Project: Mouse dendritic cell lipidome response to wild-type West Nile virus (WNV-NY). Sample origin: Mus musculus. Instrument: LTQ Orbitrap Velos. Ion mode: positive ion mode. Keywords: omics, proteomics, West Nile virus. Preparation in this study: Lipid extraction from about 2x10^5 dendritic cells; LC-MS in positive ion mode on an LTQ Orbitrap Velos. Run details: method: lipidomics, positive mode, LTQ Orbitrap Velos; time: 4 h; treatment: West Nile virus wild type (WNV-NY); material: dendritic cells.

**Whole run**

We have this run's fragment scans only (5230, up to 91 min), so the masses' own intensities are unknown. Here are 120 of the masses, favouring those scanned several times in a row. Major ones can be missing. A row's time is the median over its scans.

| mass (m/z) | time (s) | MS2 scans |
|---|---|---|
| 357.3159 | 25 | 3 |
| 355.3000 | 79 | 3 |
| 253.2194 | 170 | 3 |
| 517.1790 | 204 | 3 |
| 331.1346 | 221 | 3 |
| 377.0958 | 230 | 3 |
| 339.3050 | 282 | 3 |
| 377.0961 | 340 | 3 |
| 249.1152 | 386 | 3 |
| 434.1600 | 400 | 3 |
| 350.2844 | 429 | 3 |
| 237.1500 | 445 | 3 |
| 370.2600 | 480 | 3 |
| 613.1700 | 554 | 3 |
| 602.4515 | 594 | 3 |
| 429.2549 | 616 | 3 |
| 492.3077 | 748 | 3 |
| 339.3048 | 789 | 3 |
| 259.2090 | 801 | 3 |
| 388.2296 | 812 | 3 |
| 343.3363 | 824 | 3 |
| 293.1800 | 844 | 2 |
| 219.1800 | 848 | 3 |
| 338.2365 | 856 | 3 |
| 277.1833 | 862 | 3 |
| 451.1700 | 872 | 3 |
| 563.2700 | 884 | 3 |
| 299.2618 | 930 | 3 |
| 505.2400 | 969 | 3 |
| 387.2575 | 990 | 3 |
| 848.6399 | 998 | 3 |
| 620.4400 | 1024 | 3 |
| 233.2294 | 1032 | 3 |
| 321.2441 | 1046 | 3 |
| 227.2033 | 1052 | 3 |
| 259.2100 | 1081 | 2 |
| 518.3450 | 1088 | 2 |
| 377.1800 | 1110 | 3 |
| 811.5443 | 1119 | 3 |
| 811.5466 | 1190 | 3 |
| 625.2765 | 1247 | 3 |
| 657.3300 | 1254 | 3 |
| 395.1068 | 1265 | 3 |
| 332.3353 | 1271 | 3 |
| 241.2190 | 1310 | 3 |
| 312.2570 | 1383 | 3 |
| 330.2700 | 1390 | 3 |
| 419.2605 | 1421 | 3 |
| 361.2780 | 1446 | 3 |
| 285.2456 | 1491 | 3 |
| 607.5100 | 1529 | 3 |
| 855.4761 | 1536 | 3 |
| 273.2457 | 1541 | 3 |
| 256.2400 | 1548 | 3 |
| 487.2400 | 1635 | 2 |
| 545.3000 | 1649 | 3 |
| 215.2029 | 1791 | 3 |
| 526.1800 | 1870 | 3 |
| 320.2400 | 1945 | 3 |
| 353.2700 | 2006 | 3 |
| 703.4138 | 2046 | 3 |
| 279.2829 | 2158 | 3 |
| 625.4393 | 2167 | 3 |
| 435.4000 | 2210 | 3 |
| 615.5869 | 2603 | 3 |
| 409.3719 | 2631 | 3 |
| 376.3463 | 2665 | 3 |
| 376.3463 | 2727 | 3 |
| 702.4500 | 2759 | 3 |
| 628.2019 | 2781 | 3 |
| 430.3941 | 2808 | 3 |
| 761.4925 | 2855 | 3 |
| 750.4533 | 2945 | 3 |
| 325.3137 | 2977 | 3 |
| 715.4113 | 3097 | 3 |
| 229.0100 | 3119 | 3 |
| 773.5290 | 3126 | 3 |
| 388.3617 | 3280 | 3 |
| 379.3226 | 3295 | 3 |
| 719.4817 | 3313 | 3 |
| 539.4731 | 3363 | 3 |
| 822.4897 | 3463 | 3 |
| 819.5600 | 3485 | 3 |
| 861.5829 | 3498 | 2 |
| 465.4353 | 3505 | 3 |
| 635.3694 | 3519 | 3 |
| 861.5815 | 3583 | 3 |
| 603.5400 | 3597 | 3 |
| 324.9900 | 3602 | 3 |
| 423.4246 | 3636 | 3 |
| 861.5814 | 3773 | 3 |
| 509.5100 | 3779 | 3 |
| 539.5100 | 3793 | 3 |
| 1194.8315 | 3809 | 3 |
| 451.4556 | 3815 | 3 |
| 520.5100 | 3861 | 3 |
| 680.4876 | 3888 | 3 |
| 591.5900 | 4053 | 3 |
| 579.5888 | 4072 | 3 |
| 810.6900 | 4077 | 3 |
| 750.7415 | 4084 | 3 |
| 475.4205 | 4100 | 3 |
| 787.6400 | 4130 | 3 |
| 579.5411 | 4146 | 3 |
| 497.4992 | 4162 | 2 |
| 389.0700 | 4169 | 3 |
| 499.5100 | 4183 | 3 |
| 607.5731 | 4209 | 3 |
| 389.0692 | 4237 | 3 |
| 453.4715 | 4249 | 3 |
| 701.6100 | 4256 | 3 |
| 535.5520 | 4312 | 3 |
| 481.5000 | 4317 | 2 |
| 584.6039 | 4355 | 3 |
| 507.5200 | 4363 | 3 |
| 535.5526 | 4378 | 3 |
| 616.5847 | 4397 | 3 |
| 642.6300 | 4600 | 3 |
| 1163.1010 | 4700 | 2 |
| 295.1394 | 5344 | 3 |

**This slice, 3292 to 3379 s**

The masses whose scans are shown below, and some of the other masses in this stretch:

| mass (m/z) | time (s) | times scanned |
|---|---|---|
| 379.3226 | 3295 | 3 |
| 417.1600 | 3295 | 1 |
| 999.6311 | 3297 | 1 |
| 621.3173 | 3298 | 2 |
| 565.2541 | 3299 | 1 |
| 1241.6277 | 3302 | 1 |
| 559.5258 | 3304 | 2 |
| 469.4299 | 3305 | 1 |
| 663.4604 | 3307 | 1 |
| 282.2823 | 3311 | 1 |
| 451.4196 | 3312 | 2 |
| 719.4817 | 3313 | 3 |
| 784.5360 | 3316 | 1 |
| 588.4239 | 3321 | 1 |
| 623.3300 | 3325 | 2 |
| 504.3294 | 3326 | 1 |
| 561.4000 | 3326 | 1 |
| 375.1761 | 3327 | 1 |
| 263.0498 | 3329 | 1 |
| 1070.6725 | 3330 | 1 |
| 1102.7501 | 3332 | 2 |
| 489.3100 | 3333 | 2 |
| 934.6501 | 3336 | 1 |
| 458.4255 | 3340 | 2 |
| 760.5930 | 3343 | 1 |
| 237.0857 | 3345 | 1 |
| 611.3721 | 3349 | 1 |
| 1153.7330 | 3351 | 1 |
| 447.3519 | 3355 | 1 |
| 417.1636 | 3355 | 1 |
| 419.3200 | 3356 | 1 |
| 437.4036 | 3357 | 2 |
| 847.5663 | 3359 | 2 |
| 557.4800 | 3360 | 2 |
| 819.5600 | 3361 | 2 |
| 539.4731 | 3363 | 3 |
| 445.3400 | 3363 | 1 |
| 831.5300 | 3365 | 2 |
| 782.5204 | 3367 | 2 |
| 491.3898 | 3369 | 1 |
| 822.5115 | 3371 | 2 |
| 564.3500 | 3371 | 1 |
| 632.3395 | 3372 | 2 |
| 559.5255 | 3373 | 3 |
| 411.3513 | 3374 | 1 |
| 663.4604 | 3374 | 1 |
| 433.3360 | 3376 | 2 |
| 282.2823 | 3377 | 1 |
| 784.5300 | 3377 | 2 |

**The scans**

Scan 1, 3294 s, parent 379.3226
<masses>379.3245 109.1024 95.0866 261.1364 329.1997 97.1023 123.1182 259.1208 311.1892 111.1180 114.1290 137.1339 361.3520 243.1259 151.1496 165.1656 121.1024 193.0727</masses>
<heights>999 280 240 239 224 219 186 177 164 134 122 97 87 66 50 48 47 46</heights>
Small ions: 114.1290 C7H16N+, 111.1180 C8H15+, 97.1023 C7H13+.

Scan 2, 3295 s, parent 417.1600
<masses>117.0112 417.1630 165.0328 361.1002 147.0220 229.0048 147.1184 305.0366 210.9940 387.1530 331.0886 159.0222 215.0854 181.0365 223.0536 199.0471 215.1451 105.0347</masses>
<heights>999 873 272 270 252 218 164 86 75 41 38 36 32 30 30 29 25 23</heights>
Tentatively CC(C)(C)c1ccc(OP2OCC3(COP(O)OC3)CO2)c(C(C)(C)C)c1 or a related isomer (C19H30O6P2, [M+H]+).
Peaks: 417.1630: precursor; 387.1530: C18H29O5P2+; 361.1002: C15H23O6P2+; 305.0366: C11H15O6P2+; 210.9940: C5H9O5P2+; 147.1184: C11H15+; 147.0220: C5H8O3P+
Structure candidates for C19H30O6P2 [M+H]+, most likely first: 0.35 CC(C)(C)c1ccc(OP2OCC3(COP(O)OC3)CO2)c(C(C)(C)C)c1; 0.03 CC(C)(C)c1cccc(C(C)(C)C)c1OP1OCC2(COP(O)OC2)CO1 (in silico); 0.62 none of these

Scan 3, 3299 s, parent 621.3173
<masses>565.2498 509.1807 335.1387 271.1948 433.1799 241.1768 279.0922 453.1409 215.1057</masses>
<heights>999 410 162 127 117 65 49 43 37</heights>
C33H51O7P2+; most likely C33H50O7P2 as [M+H]+. No structure assigned. Class: Benzene and substituted derivatives. This scan alone may not settle the call.
Peaks: 565.2498: C29H43O7P2+
Structure candidates for C33H50O7P2 [M+H]+, most likely first: 0.29 CC(C)(C)c1ccc(OP2OCC3(CO2)COP(=O)(Oc2ccc(C(C)(C)C)cc2C(C)(C)C)OC3)c(C(C)(C)C)c1; 0.03 CC(C)(C)c1ccc(OP2(=O)OCC3(CO2)COP(=O)(c2ccc(C(C)(C)C)cc2C(C)(C)C)OC3)c(C(C)(C)C)c1 (in silico); 0.68 none of these

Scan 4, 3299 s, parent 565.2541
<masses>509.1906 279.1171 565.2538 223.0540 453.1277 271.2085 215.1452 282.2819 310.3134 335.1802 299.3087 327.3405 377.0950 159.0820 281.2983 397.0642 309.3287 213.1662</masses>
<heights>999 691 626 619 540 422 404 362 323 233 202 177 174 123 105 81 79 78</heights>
Best ion formula, uncertain: C29H43O7P2+.
Peaks: 565.2538: precursor; 509.1906: C25H35O7P2+; 453.1277: C21H27O7P2+; 397.0642: C17H19O7P2+; 377.0950: C15H23O7P2+; 271.2085: C19H27O+; 215.1452: C15H19O+; 213.1662: C16H21+; 159.0820: C11H11O+

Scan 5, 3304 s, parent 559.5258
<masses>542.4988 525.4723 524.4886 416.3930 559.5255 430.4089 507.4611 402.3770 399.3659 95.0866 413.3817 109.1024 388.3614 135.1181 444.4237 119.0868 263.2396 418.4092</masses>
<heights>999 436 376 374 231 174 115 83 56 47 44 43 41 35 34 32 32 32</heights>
Best ion formula, uncertain: C36H67N2O2+.
Peaks: 559.5255: precursor; 542.4988: C36H64NO2+; 524.4886: C36H62NO+; 430.4089: C29H52NO+; 416.3930: C28H50NO+; 413.3817: C29H49O+; 402.3770: C27H48NO+; 399.3659: C28H47O+; 388.3614: C26H46NO+; 109.1024: C8H13+; 95.0866: C7H11+

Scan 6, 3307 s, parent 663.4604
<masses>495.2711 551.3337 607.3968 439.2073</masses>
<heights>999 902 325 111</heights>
[M+H]+ of C42H63O4P, probably Tris(2,4-di-tert-butylphenyl)phosphate, CC(C)(C)c1ccc(OP(=O)(Oc2ccc(C(C)(C)C)cc2C(C)(C)C)Oc2ccc(C(C)(C)C)cc2C(C)(C)C)c(C(C)(C)C)c1. Class: Organic phosphoric acids and derivatives.
Peaks: 607.3968: C38H56O4P+; 551.3337: C34H48O4P+; 495.2711: C30H40O4P+; 439.2073: C26H32O4P+
Structure candidates for C42H63O4P [M+H]+, most likely first: 0.80 Tris(2,4-di-tert-butylphenyl)phosphate, CC(C)(C)c1ccc(OP(=O)(Oc2ccc(C(C)(C)C)cc2C(C)(C)C)Oc2ccc(C(C)(C)C)cc2C(C)(C)C)c(C(C)(C)C)c1; 0.04 tris(3,5-ditert-butylphenyl) phosphate, CC(C)(C)c1cc(OP(=O)(Oc2cc(C(C)(C)C)cc(C(C)(C)C)c2)Oc2cc(C(C)(C)C)cc(C(C)(C)C)c2)cc(C(C)(C)C)c1; 0.16 none of these

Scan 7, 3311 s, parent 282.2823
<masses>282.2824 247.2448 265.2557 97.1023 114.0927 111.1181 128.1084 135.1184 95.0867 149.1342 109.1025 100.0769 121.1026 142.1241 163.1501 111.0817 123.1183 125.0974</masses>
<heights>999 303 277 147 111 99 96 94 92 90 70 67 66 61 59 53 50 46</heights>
Tentatively the lipid FA 18:1 amide (C18H35NO, [M+H]+).
Peaks: 282.2824: precursor; 265.2557: C18H33O+; 247.2448: C18H31+; 149.1342: C11H17+; 142.1241: C8H16NO+; 135.1184: C10H15+; 128.1084: C7H14NO+; 125.0974: C8H13O+; 123.1183: C9H15+; 121.1026: C9H13+; 114.0927: C6H12NO+; 111.1181: C8H15+; 111.0817: C7H11O+; 109.1025: C8H13+; 100.0769: C5H10NO+; 97.1023: C7H13+; 95.0867: C7H11+

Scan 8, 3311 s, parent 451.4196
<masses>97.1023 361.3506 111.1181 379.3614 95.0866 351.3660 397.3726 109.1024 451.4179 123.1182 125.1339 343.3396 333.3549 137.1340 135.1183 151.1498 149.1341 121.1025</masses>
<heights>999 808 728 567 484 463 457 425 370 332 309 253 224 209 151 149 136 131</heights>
The ion is C29H55O3+.
Peaks: 451.4179: precursor; 397.3726: C25H49O3+; 379.3614: C25H47O2+; 361.3506: C25H45O+; 351.3660: C24H47O+; 333.3549: C24H45+; 151.1498: C11H19+; 149.1341: C11H17+; 137.1340: C10H17+; 135.1183: C10H15+; 125.1339: C9H17+; 123.1182: C9H15+; 121.1025: C9H13+; 111.1181: C8H15+; 109.1024: C8H13+; 97.1023: C7H13+; 95.0866: C7H11+

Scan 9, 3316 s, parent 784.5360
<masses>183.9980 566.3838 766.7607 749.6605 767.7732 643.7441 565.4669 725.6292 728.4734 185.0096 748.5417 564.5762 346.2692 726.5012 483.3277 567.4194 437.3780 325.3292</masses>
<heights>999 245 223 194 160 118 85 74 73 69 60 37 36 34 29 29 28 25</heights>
Best ion formula, uncertain: C48H70N3O6+. This ion alone may not settle the call.

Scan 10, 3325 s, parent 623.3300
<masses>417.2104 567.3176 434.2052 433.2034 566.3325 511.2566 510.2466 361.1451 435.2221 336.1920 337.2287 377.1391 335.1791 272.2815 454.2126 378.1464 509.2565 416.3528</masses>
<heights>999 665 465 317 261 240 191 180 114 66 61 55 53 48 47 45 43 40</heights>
Best ion formula, uncertain: C33H53O7P2+. This ion alone may not settle the call.

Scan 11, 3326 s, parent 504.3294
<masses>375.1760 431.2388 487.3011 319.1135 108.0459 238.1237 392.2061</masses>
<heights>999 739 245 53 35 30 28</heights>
Best ion formula, uncertain: C29H47NO4P+.
Peaks: 487.3011: C29H44O4P+; 431.2388: C25H36O4P+; 375.1760: C21H28O4P+; 319.1135: C17H20O4P+
Structure candidates for C29H43O4P [M+NH4]+, most likely first: 0.47 CC(C)(C)c1cc2c(c(C(C)(C)C)c1)OP(=O)(O)Oc1c(cc(C(C)(C)C)cc1C(C)(C)C)C2; 0.53 none of these

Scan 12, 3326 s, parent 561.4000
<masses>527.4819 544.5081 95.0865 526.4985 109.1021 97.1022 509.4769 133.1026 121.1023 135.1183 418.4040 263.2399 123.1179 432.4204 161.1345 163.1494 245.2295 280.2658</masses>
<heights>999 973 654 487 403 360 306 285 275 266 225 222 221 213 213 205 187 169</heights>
Small ions: 97.1022 C7H13+.

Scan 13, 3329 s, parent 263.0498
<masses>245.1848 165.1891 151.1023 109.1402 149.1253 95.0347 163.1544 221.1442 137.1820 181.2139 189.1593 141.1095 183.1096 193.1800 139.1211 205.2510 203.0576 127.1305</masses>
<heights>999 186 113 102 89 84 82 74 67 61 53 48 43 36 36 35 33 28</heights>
Best ion formula, uncertain: C13H12O4P+. This scan alone may not settle the call. Much of the strong signal is not assigned to this ion.

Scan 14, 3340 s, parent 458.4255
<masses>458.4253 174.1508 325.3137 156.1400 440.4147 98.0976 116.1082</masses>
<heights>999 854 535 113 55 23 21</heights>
C27H56NO4+; most likely C27H55NO4 as [M+H]+. No structure assigned. Class: Fatty Acyls.
Peaks: 458.4253: precursor; 440.4147: C27H54NO3+; 325.3137: C21H41O2+; 174.1508: C9H20NO2+; 156.1400: C9H18NO+
Structure candidates for C27H55NO4 [M+H]+, most likely first: 0.10 CCCCCCCCCCCCCCCCCC(=O)OC(C)CN(CC(C)O)CC(C)O (in silico); 0.90 none of these

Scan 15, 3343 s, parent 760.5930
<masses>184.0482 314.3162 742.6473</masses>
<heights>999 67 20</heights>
Best ion formula, uncertain: C42H83NO8P+.

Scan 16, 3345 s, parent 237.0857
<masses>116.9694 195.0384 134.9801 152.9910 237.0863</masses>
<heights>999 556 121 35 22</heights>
Reads as calcium adduct ion (CaC8H21O3S+).

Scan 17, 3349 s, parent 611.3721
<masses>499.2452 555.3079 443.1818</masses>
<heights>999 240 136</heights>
Best ion formula, uncertain: C40H52O3P+.
Peaks: 555.3079: C36H44O3P+; 499.2452: C32H36O3P+; 443.1818: C28H28O3P+
Structure candidates for C40H51O3P [M+H]+, most likely first: 0.10 CC(C)(C)c1ccc(OP(Oc2ccc(-c3ccccc3)cc2)Oc2ccc(C(C)(C)C)cc2C(C)(C)C)c(C(C)(C)C)c1 (in silico); 0.90 none of these

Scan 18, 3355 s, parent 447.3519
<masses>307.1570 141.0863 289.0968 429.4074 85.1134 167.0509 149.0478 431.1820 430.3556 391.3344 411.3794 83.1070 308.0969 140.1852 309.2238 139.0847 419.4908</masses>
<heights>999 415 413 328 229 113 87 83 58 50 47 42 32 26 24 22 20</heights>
Best ion formula, uncertain: C28H47O4+. This scan alone may not settle the call. Much of the strong signal is not assigned to this ion.

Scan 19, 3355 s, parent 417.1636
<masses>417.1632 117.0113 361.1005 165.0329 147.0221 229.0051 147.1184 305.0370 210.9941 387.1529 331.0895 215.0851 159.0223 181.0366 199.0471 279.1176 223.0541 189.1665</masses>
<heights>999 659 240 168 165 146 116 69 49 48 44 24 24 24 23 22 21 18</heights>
Tentatively CC(C)(C)c1ccc(OP2OCC3(COP(O)OC3)CO2)c(C(C)(C)C)c1 or a related isomer (C19H30O6P2, [M+H]+).
Peaks: 417.1632: precursor; 387.1529: C18H29O5P2+; 361.1005: C15H23O6P2+; 331.0895: C14H21O5P2+; 305.0370: C11H15O6P2+; 147.1184: C11H15+; 147.0221: C5H8O3P+
Structure candidates for C19H30O6P2 [M+H]+, most likely first: 0.35 CC(C)(C)c1ccc(OP2OCC3(COP(O)OC3)CO2)c(C(C)(C)C)c1; 0.03 CC(C)(C)c1cccc(C(C)(C)C)c1OP1OCC2(COP(O)OC2)CO1 (in silico); 0.62 none of these

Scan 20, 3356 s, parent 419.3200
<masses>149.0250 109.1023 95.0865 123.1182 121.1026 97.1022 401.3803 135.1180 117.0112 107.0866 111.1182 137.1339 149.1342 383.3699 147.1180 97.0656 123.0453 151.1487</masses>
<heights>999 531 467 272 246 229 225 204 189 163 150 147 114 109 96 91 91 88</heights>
Best ion formula, uncertain: C26H43O4+. This scan alone may not settle the call.
Peaks: 151.1487: C11H19+; 149.1342: C11H17+; 149.0250: C8H5O3+; 147.1180: C11H15+; 137.1339: C10H17+; 135.1180: C10H15+; 123.1182: C9H15+; 123.0453: C7H7O2+; 121.1026: C9H13+; 111.1182: C8H15+; 109.1023: C8H13+; 107.0866: C8H11+; 97.1022: C7H13+; 97.0656: C6H9O+; 95.0865: C7H11+

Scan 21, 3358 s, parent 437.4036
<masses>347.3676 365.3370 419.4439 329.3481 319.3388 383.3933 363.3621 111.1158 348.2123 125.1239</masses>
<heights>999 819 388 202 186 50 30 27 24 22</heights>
Best ion formula, uncertain: C28H53O3+. This scan alone may not settle the call.
Peaks: 383.3933: C25H51O2+; 347.3676: C25H47+; 329.3481: C21H45O2+; 319.3388: C23H43+

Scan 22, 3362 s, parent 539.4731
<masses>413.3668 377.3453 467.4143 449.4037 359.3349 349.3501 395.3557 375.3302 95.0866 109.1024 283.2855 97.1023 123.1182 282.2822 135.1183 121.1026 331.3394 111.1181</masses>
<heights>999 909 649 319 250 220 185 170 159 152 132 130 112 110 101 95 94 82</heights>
Small ions: 111.1181 C8H15+, 97.1023 C7H13+.

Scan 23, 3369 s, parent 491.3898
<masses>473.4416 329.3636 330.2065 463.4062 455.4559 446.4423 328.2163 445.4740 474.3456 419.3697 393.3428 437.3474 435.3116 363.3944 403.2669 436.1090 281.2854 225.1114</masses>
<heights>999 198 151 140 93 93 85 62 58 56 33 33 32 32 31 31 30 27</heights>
Best ion formula, uncertain: C29H51N2O4+. This scan alone may not settle the call. Much of the strong signal is not assigned to this ion.

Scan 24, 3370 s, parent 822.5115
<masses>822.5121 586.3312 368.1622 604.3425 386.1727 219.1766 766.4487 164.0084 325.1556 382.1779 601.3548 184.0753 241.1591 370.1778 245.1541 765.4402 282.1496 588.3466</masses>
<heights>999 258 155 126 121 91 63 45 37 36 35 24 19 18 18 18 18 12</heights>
C48H69N3NaO7+; most likely C48H69N3O7 as [M+Na]+. No structure assigned.
Peaks: 822.5121: precursor; 766.4487: C44H61N3NaO7+; 164.0084: C4H3N3NaO3+
Structure candidates for C48H69N3O7 [M+Na]+, most likely first: 0.07 CC(C)(C)c1cc(Cn2c(=O)n(Cc3cc(C(C)(C)C)c(O)c(C(C)(C)C)c3)c(=O)n(Cc3cc(C(C)(C)C)c(O)c(C(C)(C)CO)c3)c2=O)cc(C(C)(C)C)c1O (in silico); 0.04 CC(C)(C)c1cc(Cn2c(=O)n(Cc3cc(C(C)(C)C)c(O)c(C(C)(C)C)c3)c(=O)n(C(O)c3cc(C(C)(C)C)c(O)c(C(C)(C)C)c3)c2=O)cc(C(C)(C)C)c1O (in silico); 0.04 CC(C)(C)c1cc(Cn2c(=O)n(Cc3cc(C(C)(C)C)c(O)c(C(C)(C)C)c3)c(=O)n(Cc3cc(C(C)(C)C)c(O)c(C(C)(C)C)c3O)c2=O)cc(C(C)(C)C)c1O (in silico); 0.85 none of these

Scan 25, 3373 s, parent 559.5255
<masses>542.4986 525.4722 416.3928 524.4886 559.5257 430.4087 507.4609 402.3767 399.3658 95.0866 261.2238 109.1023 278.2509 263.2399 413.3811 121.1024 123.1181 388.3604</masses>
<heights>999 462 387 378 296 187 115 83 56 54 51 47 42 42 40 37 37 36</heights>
Best ion formula, uncertain: C36H67N2O2+.
Peaks: 559.5257: precursor; 542.4986: C36H64NO2+; 524.4886: C36H62NO+; 430.4087: C29H52NO+; 416.3928: C28H50NO+; 413.3811: C29H49O+; 402.3767: C27H48NO+; 399.3658: C28H47O+; 278.2509: C18H32NO+; 263.2399: C18H31O+; 261.2238: C18H29O+; 109.1023: C8H13+; 95.0866: C7H11+

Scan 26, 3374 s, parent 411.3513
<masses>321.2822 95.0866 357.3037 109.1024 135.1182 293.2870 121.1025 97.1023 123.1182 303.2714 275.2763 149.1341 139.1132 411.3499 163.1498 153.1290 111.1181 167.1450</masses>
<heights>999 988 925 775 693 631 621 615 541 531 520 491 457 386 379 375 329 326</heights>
Best ion formula, uncertain: C25H47O4+.
Peaks: 411.3499: precursor; 357.3037: C21H41O4+; 321.2822: C21H37O2+; 293.2870: C20H37O+; 275.2763: C20H35+; 167.1450: C11H19O+; 163.1498: C12H19+; 153.1290: C10H17O+; 149.1341: C11H17+; 139.1132: C9H15O+; 135.1182: C10H15+; 123.1182: C9H15+; 121.1025: C9H13+; 111.1181: C8H15+; 109.1024: C8H13+; 97.1023: C7H13+; 95.0866: C7H11+

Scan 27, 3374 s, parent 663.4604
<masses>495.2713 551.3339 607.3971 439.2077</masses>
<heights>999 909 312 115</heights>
[M+H]+ of C42H63O4P, probably Tris(2,4-di-tert-butylphenyl)phosphate, CC(C)(C)c1ccc(OP(=O)(Oc2ccc(C(C)(C)C)cc2C(C)(C)C)Oc2ccc(C(C)(C)C)cc2C(C)(C)C)c(C(C)(C)C)c1. Class: Organic phosphoric acids and derivatives.
Peaks: 607.3971: C38H56O4P+; 551.3339: C34H48O4P+; 495.2713: C30H40O4P+; 439.2077: C26H32O4P+
Structure candidates for C42H63O4P [M+H]+, most likely first: 0.80 Tris(2,4-di-tert-butylphenyl)phosphate, CC(C)(C)c1ccc(OP(=O)(Oc2ccc(C(C)(C)C)cc2C(C)(C)C)Oc2ccc(C(C)(C)C)cc2C(C)(C)C)c(C(C)(C)C)c1; 0.04 tris(3,5-ditert-butylphenyl) phosphate, CC(C)(C)c1cc(OP(=O)(Oc2cc(C(C)(C)C)cc(C(C)(C)C)c2)Oc2cc(C(C)(C)C)cc(C(C)(C)C)c2)cc(C(C)(C)C)c1; 0.16 none of these

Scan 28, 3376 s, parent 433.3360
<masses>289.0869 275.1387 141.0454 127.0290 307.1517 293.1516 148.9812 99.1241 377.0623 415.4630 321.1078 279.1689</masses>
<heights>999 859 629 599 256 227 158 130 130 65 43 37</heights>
Best ion formula, uncertain: C25H46NaO4+. This ion alone may not settle the call. Much of the strong signal is not assigned to this ion.

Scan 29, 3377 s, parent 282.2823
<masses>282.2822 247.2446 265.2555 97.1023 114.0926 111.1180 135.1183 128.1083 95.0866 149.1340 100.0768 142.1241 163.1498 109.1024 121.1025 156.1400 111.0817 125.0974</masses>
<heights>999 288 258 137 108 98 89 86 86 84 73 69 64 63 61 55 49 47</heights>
Tentatively the lipid FA 18:1 amide (C18H35NO, [M+H]+).
Peaks: 282.2822: precursor; 265.2555: C18H33O+; 247.2446: C18H31+; 156.1400: C9H18NO+; 149.1340: C11H17+; 142.1241: C8H16NO+; 135.1183: C10H15+; 128.1083: C7H14NO+; 125.0974: C8H13O+; 121.1025: C9H13+; 114.0926: C6H12NO+; 111.1180: C8H15+; 111.0817: C7H11O+; 109.1024: C8H13+; 100.0768: C5H10NO+; 97.1023: C7H13+; 95.0866: C7H11+

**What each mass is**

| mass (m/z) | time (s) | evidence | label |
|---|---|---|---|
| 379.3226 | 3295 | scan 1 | unknown |
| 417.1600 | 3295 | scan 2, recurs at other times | tentatively CC(C)(C)c1ccc(OP2OCC3(COP(O)OC3)CO2)c(C(C)(C)C)c1 or an isomer, C19H30O6P2 [M+H]+, usually a lab contaminant (perhaps background, or a peak's tail) |
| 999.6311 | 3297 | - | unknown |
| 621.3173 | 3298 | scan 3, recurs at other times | probably C33H50O7P2 [M+H]+ (perhaps background, or a peak's tail) |
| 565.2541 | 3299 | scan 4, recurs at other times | tentatively C29H43O7P2+ (perhaps background, or a peak's tail) |
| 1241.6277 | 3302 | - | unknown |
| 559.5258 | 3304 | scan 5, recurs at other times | tentatively C36H67N2O2+ (perhaps background, or a peak's tail) |
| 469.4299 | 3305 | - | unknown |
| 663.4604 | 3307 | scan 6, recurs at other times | likely Tris(2,4-di-tert-butylphenyl)phosphate, C42H63O4P [M+H]+, usually a lab contaminant (perhaps background, or a peak's tail) |
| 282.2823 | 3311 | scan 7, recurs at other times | tentatively FA 18:1 amide, C18H35NO [M+H]+, usually a lab contaminant (perhaps background, or a peak's tail) |
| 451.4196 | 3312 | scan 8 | C29H55O3+ |
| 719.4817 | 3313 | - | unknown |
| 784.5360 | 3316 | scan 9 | tentatively C48H70N3O6+ |
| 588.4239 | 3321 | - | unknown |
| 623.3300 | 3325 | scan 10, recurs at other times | tentatively C33H53O7P2+ (perhaps background, or a peak's tail) |
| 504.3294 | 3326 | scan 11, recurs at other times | tentatively C29H47NO4P+ (perhaps background, or a peak's tail) |
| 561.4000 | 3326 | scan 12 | unknown |
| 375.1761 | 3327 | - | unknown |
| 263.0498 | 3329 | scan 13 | tentatively C13H12O4P+ (the spectrum may be mixed) |
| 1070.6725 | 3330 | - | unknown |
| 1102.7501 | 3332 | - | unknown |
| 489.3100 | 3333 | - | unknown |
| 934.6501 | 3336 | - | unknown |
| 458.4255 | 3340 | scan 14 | probably C27H55NO4 [M+H]+ |
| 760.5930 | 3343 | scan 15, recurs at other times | tentatively C42H83NO8P+ (perhaps background, or a peak's tail) |
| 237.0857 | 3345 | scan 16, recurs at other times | probably a calcium adduct ion (perhaps background, or a peak's tail) |
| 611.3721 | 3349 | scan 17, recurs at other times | tentatively C40H52O3P+ (perhaps background, or a peak's tail) |
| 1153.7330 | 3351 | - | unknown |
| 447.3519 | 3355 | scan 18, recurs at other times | tentatively C28H47O4+ (the spectrum may be mixed) (perhaps background, or a peak's tail) |
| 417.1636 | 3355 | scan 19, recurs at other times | tentatively CC(C)(C)c1ccc(OP2OCC3(COP(O)OC3)CO2)c(C(C)(C)C)c1 or an isomer, C19H30O6P2 [M+H]+, usually a lab contaminant (perhaps background, or a peak's tail) |
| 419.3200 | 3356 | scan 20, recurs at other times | tentatively C26H43O4+ (perhaps background, or a peak's tail) |
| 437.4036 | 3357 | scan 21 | tentatively C28H53O3+ |
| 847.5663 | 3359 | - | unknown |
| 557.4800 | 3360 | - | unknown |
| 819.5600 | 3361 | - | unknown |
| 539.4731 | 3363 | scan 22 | unknown |
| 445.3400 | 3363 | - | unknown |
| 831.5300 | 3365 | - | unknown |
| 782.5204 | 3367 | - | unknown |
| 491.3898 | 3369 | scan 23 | tentatively C29H51N2O4+ (the spectrum may be mixed) |
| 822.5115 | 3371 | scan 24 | probably C48H69N3O7 [M+Na]+ |
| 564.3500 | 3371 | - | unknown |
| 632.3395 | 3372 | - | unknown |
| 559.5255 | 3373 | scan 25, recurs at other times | tentatively C36H67N2O2+ (perhaps background, or a peak's tail) |
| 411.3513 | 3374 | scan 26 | tentatively C25H47O4+ |
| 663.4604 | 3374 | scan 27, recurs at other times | likely Tris(2,4-di-tert-butylphenyl)phosphate, C42H63O4P [M+H]+, usually a lab contaminant (perhaps background, or a peak's tail) |
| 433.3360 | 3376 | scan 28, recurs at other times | tentatively C25H46NaO4+ (the spectrum may be mixed) (perhaps background, or a peak's tail) |
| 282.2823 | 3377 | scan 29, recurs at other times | tentatively FA 18:1 amide, C18H35NO [M+H]+, usually a lab contaminant (perhaps background, or a peak's tail) |
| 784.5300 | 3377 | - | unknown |